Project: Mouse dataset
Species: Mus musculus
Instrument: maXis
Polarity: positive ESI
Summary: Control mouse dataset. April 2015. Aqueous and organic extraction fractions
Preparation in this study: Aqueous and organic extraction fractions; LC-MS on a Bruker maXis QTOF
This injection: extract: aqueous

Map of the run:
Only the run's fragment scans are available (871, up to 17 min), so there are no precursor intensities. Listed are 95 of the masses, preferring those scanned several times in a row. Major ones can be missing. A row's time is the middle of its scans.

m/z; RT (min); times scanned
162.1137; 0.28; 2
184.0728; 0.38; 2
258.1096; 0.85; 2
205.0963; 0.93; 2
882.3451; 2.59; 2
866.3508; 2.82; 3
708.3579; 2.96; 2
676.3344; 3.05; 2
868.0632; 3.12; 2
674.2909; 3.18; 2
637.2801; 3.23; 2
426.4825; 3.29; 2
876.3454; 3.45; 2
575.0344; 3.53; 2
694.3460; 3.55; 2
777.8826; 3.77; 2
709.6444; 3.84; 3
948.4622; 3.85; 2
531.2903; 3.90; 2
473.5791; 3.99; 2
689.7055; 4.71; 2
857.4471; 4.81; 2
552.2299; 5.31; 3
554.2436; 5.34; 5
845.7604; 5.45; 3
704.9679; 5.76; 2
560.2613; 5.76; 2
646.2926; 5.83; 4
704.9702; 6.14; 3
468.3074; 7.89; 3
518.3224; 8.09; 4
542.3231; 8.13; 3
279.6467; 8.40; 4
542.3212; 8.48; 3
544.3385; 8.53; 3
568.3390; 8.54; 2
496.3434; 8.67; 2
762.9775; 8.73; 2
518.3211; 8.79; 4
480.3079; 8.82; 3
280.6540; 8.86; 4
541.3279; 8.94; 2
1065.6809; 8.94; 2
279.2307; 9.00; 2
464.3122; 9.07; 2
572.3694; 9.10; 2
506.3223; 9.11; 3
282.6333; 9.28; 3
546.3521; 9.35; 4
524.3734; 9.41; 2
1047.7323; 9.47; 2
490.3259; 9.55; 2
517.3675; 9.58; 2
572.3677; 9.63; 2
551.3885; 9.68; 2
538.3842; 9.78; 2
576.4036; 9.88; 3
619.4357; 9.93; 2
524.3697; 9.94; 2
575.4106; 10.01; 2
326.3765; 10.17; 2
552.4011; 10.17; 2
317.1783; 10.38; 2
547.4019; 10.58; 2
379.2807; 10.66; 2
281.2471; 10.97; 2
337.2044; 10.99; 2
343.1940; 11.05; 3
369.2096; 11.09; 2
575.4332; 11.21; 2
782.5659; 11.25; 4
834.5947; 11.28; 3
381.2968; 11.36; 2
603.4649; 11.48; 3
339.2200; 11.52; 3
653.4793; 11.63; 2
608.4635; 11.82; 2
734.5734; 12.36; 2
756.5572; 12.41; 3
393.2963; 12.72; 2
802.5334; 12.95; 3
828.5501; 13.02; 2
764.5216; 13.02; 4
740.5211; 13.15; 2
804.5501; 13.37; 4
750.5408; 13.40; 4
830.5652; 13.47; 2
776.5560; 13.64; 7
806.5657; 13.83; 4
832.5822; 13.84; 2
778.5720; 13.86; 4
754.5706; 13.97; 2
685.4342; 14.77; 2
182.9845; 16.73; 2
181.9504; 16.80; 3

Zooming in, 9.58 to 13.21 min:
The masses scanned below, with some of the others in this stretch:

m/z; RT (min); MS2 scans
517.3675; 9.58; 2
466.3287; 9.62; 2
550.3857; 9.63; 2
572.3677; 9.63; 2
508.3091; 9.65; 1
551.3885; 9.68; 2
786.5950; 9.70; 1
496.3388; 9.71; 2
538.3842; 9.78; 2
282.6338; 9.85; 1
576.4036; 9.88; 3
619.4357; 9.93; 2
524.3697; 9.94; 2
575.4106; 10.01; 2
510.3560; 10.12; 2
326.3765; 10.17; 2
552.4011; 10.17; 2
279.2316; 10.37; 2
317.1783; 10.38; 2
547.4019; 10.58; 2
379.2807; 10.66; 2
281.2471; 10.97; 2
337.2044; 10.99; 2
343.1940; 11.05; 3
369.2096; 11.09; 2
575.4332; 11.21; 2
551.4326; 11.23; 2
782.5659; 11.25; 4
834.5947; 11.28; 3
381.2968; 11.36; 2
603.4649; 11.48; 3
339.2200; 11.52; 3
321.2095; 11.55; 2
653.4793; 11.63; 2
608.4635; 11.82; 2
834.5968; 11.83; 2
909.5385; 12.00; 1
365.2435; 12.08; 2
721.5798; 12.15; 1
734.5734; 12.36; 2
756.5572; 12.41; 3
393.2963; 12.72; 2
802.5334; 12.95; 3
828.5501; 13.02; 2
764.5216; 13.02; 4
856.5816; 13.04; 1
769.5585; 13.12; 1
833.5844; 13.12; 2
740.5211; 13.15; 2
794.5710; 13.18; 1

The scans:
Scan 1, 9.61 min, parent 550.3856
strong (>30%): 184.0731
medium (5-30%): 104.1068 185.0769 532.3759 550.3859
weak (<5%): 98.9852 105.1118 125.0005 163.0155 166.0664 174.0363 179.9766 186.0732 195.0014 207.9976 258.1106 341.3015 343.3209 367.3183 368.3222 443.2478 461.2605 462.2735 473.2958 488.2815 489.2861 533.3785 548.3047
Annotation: lysophosphatidylcholine; LPC 20:1; C28H56NO7P; [M+H]+. The chain is known only by its carbons and double bonds.
Peak formulas, by exact mass:
- 550.3859 = C28H57NO7P+ precursor
- 532.3759 = C28H55NO6P+
- 367.3183 = C23H43O3+
- 341.3015 = C21H41O3+
- 184.0731 = C5H15NO4P+
- 104.1068 = C5H14NO+

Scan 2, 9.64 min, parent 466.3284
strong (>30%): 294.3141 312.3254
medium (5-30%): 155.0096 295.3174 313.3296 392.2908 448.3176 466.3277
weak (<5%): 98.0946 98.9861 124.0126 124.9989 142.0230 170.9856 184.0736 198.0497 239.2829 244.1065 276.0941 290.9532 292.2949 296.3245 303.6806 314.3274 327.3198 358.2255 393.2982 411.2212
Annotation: Likely formula C23H48NO6P ([M+H]+, ion C23H49NO6P+). Class: Glycerophospholipids.
Ranked candidates for C23H48NO6P [M+H]+:
- CCCCCCCCC=CCCCCCCCCNCCOP(=O)(O)OCC(O)CO (in silico) (0.09)
- other (0.91)
Peak formulas, by exact mass:
- 466.3277 = C23H49NO6P+ precursor
- 448.3176 = C23H47NO5P+
- 392.2908 = C20H43NO4P+
- 312.3254 = C20H42NO+
- 294.3141 = C20H40N+
- 155.0096 = C3H8O5P+

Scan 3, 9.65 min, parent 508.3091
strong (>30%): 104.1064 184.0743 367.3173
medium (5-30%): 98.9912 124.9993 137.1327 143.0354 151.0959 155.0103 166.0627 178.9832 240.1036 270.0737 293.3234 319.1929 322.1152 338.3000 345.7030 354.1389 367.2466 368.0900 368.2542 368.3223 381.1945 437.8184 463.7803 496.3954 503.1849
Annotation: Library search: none. No confident formula. Low-mass fragments fit 137.1327 C10H17+, 104.1064 C5H14NO+. Possible markers: 104.1064 (choline).

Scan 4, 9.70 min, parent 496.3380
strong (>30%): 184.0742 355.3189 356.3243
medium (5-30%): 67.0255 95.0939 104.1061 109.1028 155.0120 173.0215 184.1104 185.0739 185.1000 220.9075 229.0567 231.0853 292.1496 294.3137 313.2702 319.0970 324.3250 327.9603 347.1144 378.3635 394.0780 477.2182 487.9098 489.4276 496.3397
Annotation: Ion formula probably C24H51NO7P+. Class: Glycerophospholipids.
Peak formulas, by exact mass:
- 496.3397 = C24H51NO7P+ precursor
- 355.3189 = C22H43O3+
- 324.3250 = C21H42NO+
- 294.3137 = C20H40N+
- 104.1061 = C5H14NO+

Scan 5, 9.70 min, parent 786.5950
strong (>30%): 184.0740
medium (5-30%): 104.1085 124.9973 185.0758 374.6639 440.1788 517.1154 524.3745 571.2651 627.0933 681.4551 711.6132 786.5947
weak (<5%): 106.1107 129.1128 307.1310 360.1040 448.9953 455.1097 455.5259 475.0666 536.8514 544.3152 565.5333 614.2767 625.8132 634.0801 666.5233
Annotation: phosphatidylcholine; PC 36:2; C44H84NO8P; [M+H]+. Sum composition; the individual chains are not resolved.
Peak formulas, by exact mass:
- 786.5947 = C44H85NO8P+ precursor
- 666.5233 = C39H73NO5P+
- 524.3745 = C26H55NO7P+

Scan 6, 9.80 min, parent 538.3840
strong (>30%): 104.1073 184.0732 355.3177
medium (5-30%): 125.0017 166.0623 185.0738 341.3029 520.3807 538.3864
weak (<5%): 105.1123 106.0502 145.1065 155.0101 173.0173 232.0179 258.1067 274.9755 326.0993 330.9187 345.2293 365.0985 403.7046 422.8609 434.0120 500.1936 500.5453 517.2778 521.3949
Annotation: [M+H]+ of LPC 19:0, C27H56NO7P (rule-based lipid annotation).
Peak formulas, by exact mass:
- 538.3864 = C27H57NO7P+ precursor
- 520.3807 = C27H55NO6P+
- 355.3177 = C22H43O3+
- 341.3029 = C21H41O3+
- 184.0732 = C5H15NO4P+
- 166.0623 = C5H13NO3P+
- 155.0101 = C3H8O5P+
- 104.1073 = C5H14NO+

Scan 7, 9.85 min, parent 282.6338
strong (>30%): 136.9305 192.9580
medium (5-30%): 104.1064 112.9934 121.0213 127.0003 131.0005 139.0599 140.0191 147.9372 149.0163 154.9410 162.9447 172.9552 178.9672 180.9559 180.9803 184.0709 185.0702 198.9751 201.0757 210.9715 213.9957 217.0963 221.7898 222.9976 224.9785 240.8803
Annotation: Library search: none. No confident formula.

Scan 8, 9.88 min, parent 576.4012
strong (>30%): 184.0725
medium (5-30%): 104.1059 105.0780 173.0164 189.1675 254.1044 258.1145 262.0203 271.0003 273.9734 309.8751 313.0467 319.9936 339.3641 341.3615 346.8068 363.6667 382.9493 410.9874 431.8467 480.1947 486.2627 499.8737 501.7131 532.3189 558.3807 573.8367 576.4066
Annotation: LPC 22:2, C30H58NO7P, [M+H]+; lysophosphatidylcholine by its class-specific fragments. Double-bond position and branching are not determined.
Peak formulas, by exact mass:
- 576.4066 = C30H59NO7P+ precursor
- 339.3641 = C23H47O+
- 258.1145 = C15H16NO3+
- 184.0725 = C5H15NO4P+
- 104.1059 = C5H14NO+

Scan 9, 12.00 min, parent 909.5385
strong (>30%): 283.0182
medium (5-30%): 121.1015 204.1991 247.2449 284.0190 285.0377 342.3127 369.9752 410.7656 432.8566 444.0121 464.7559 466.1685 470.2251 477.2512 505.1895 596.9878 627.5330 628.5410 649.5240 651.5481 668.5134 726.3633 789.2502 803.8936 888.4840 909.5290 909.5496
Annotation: Tentatively the lipid PI 38:4 (C47H83O13P, [M+Na]+). A better scan would help confirm this.
Peak formulas, by exact mass:
- 909.5496 = C47H83NaO13P+ precursor
- 283.0182 = C6H13NaO9P+
- 121.1015 = C9H13+

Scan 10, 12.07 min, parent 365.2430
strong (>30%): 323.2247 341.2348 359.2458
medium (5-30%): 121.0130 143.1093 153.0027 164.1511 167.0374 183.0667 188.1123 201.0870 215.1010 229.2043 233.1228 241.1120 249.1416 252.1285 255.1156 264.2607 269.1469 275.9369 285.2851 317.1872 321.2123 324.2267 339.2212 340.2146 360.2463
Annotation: Ion formula C23H34NaO2+; adduct and structure open. Another ion of the same compound would help confirm this. Much of the strong signal is not assigned to this ion.

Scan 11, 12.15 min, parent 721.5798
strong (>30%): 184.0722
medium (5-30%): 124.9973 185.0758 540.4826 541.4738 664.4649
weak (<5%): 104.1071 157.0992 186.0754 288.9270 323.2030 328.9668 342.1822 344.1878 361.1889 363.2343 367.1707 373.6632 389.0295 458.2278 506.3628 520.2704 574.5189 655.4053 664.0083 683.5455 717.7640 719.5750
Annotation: Tentatively the lipid SM 34:0;O3 (C39H81N2O7P, [M+H]+). Another ion of the same compound would help confirm this.
Peak formulas, by exact mass:
- 541.4738 = C33H66O3P+
- 184.0722 = C5H15NO4P+
- 124.9973 = C4HN2O3+

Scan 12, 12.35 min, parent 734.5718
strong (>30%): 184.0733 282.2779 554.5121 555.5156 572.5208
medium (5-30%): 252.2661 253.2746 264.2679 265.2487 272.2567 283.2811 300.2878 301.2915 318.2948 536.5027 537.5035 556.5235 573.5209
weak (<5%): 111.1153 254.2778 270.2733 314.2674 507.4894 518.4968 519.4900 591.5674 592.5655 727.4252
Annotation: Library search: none. No confident formula. Precursor loses C6H10O5 to 572.5208, C6H12O6 to 554.5121.

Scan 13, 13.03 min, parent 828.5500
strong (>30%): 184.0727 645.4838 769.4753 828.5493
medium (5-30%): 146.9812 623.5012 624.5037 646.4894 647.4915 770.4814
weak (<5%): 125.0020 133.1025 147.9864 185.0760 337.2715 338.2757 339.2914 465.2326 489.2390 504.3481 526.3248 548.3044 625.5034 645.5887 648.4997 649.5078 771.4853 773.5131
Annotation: Ion formula probably C46H80NNaO8P+. Class: Glycerophospholipids.
Peak formulas, by exact mass:
- 828.5493 = C46H80NNaO8P+ precursor
- 769.4753 = C43H71NaO8P+
- 146.9812 = C2H5NaO4P+

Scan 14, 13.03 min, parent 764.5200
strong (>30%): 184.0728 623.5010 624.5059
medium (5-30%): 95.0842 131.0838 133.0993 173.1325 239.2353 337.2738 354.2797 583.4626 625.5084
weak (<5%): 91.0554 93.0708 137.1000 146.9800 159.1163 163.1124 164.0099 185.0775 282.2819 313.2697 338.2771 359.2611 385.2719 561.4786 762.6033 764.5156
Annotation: Ion formula C43H75NO8P+; adduct and structure open. Class: Glycerophospholipids.
Peak formulas, by exact mass:
- 764.5156 = C43H75NO8P+ precursor
- 337.2738 = C21H37O3+
- 239.2353 = C16H31O+
- 184.0728 = C5H15NO4P+
- 173.1325 = C13H17+
- 163.1124 = C11H15O+
- 95.0842 = C7H11+

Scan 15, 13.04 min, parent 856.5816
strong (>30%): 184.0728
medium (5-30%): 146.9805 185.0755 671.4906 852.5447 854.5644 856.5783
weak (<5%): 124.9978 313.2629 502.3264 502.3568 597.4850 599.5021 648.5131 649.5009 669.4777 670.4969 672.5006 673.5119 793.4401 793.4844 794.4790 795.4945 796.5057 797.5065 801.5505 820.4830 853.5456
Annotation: Likely formula C50H82NO8P ([M+H]+, ion C50H83NO8P+). Class: Glycerophospholipids.
Peak formulas, by exact mass:
- 856.5783 = C50H83NO8P+ precursor
- 502.3264 = C26H49NO6P+
- 184.0728 = C5H15NO4P+

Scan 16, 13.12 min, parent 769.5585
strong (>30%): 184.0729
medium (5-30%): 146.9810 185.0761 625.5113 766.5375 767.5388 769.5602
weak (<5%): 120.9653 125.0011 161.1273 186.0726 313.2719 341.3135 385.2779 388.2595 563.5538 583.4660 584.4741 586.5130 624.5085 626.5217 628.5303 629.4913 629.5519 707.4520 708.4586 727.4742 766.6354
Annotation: Ion formula probably C43H79NO8P+.

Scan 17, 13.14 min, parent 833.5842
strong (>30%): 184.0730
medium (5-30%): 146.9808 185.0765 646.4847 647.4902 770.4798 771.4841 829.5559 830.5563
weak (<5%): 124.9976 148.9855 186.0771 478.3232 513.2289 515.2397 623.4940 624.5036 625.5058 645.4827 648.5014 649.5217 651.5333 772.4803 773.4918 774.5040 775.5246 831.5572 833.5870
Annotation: Tentatively the lipid PC 40:7 (C48H82NO8P, [M+H]+). The selected precursor is its M+1 isotope peak.

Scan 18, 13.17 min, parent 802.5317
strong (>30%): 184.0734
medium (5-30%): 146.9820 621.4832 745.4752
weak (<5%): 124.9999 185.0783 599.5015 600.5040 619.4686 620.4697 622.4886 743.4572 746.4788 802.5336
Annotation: Ion formula probably C44H78NNaO8P+. Class: Glycerophospholipids. A better scan would help confirm this.
Peak formulas, by exact mass:
- 802.5336 = C44H78NNaO8P+ precursor
- 745.4752 = C41H71NaO8P+
- 146.9820 = C2H5NaO4P+

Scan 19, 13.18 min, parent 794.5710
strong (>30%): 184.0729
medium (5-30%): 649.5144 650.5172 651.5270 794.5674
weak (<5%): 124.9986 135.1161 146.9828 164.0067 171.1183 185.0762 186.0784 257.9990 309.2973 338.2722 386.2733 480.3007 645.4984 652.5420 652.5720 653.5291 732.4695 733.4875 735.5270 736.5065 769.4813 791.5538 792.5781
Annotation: Ion formula probably C45H81NO8P+.
Peak formulas, by exact mass:
- 794.5674 = C45H81NO8P+ precursor
- 184.0729 = C5H15NO4P+

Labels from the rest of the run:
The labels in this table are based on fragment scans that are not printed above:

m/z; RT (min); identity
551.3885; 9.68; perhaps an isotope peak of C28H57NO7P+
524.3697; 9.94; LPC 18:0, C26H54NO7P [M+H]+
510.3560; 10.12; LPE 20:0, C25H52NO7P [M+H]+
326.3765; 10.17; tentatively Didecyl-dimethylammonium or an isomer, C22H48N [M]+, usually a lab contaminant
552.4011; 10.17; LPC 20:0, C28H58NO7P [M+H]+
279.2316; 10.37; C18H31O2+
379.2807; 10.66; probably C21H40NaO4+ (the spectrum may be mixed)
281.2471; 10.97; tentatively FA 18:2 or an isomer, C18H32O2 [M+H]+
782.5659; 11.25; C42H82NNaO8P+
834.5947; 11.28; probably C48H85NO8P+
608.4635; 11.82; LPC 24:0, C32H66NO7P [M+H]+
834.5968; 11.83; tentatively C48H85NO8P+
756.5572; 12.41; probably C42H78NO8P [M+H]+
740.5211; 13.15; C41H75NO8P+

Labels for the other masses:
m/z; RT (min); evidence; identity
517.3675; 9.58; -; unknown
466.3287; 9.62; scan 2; probably C23H48NO6P [M+H]+
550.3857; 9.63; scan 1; LPC 20:1, C28H56NO7P [M+H]+
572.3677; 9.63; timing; probably [M+Na]+ of the molecule that gives 550.3857 (LPC 20:1)
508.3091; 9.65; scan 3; unknown
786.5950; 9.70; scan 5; PC 36:2, C44H84NO8P [M+H]+
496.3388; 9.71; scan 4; tentatively C24H51NO7P+
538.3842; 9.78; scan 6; LPC 19:0, C27H56NO7P [M+H]+
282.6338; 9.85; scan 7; unknown
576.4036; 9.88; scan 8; LPC 22:2, C30H58NO7P [M+H]+
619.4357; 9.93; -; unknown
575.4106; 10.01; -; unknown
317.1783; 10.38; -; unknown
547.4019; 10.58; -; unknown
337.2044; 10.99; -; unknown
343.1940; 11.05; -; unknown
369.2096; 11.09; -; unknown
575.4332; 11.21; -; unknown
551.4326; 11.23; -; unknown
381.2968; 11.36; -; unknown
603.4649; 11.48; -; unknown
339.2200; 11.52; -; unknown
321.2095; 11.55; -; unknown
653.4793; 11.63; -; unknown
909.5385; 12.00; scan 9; tentatively PI 38:4, C47H83O13P [M+Na]+
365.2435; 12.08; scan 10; probably C23H34NaO2+ (the spectrum may be mixed)
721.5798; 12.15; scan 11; tentatively SM 34:0;O3, C39H81N2O7P [M+H]+
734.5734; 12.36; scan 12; unknown
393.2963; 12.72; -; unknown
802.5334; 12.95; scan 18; tentatively C44H78NNaO8P+
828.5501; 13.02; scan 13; tentatively C46H80NNaO8P+
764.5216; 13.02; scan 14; C43H75NO8P+
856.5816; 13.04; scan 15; probably C50H82NO8P [M+H]+
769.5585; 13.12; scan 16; perhaps an isotope peak of C43H79NO8P+
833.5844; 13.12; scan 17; perhaps an isotope peak of C48H83NO8P+
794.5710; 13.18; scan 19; tentatively C45H81NO8P+

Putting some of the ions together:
- At 9.63 min, 2 masses probably come from one molecule, LPC 20:1 (C28H56NO7P): 550.3857 [M+H]+ and 572.3677 [M+Na]+.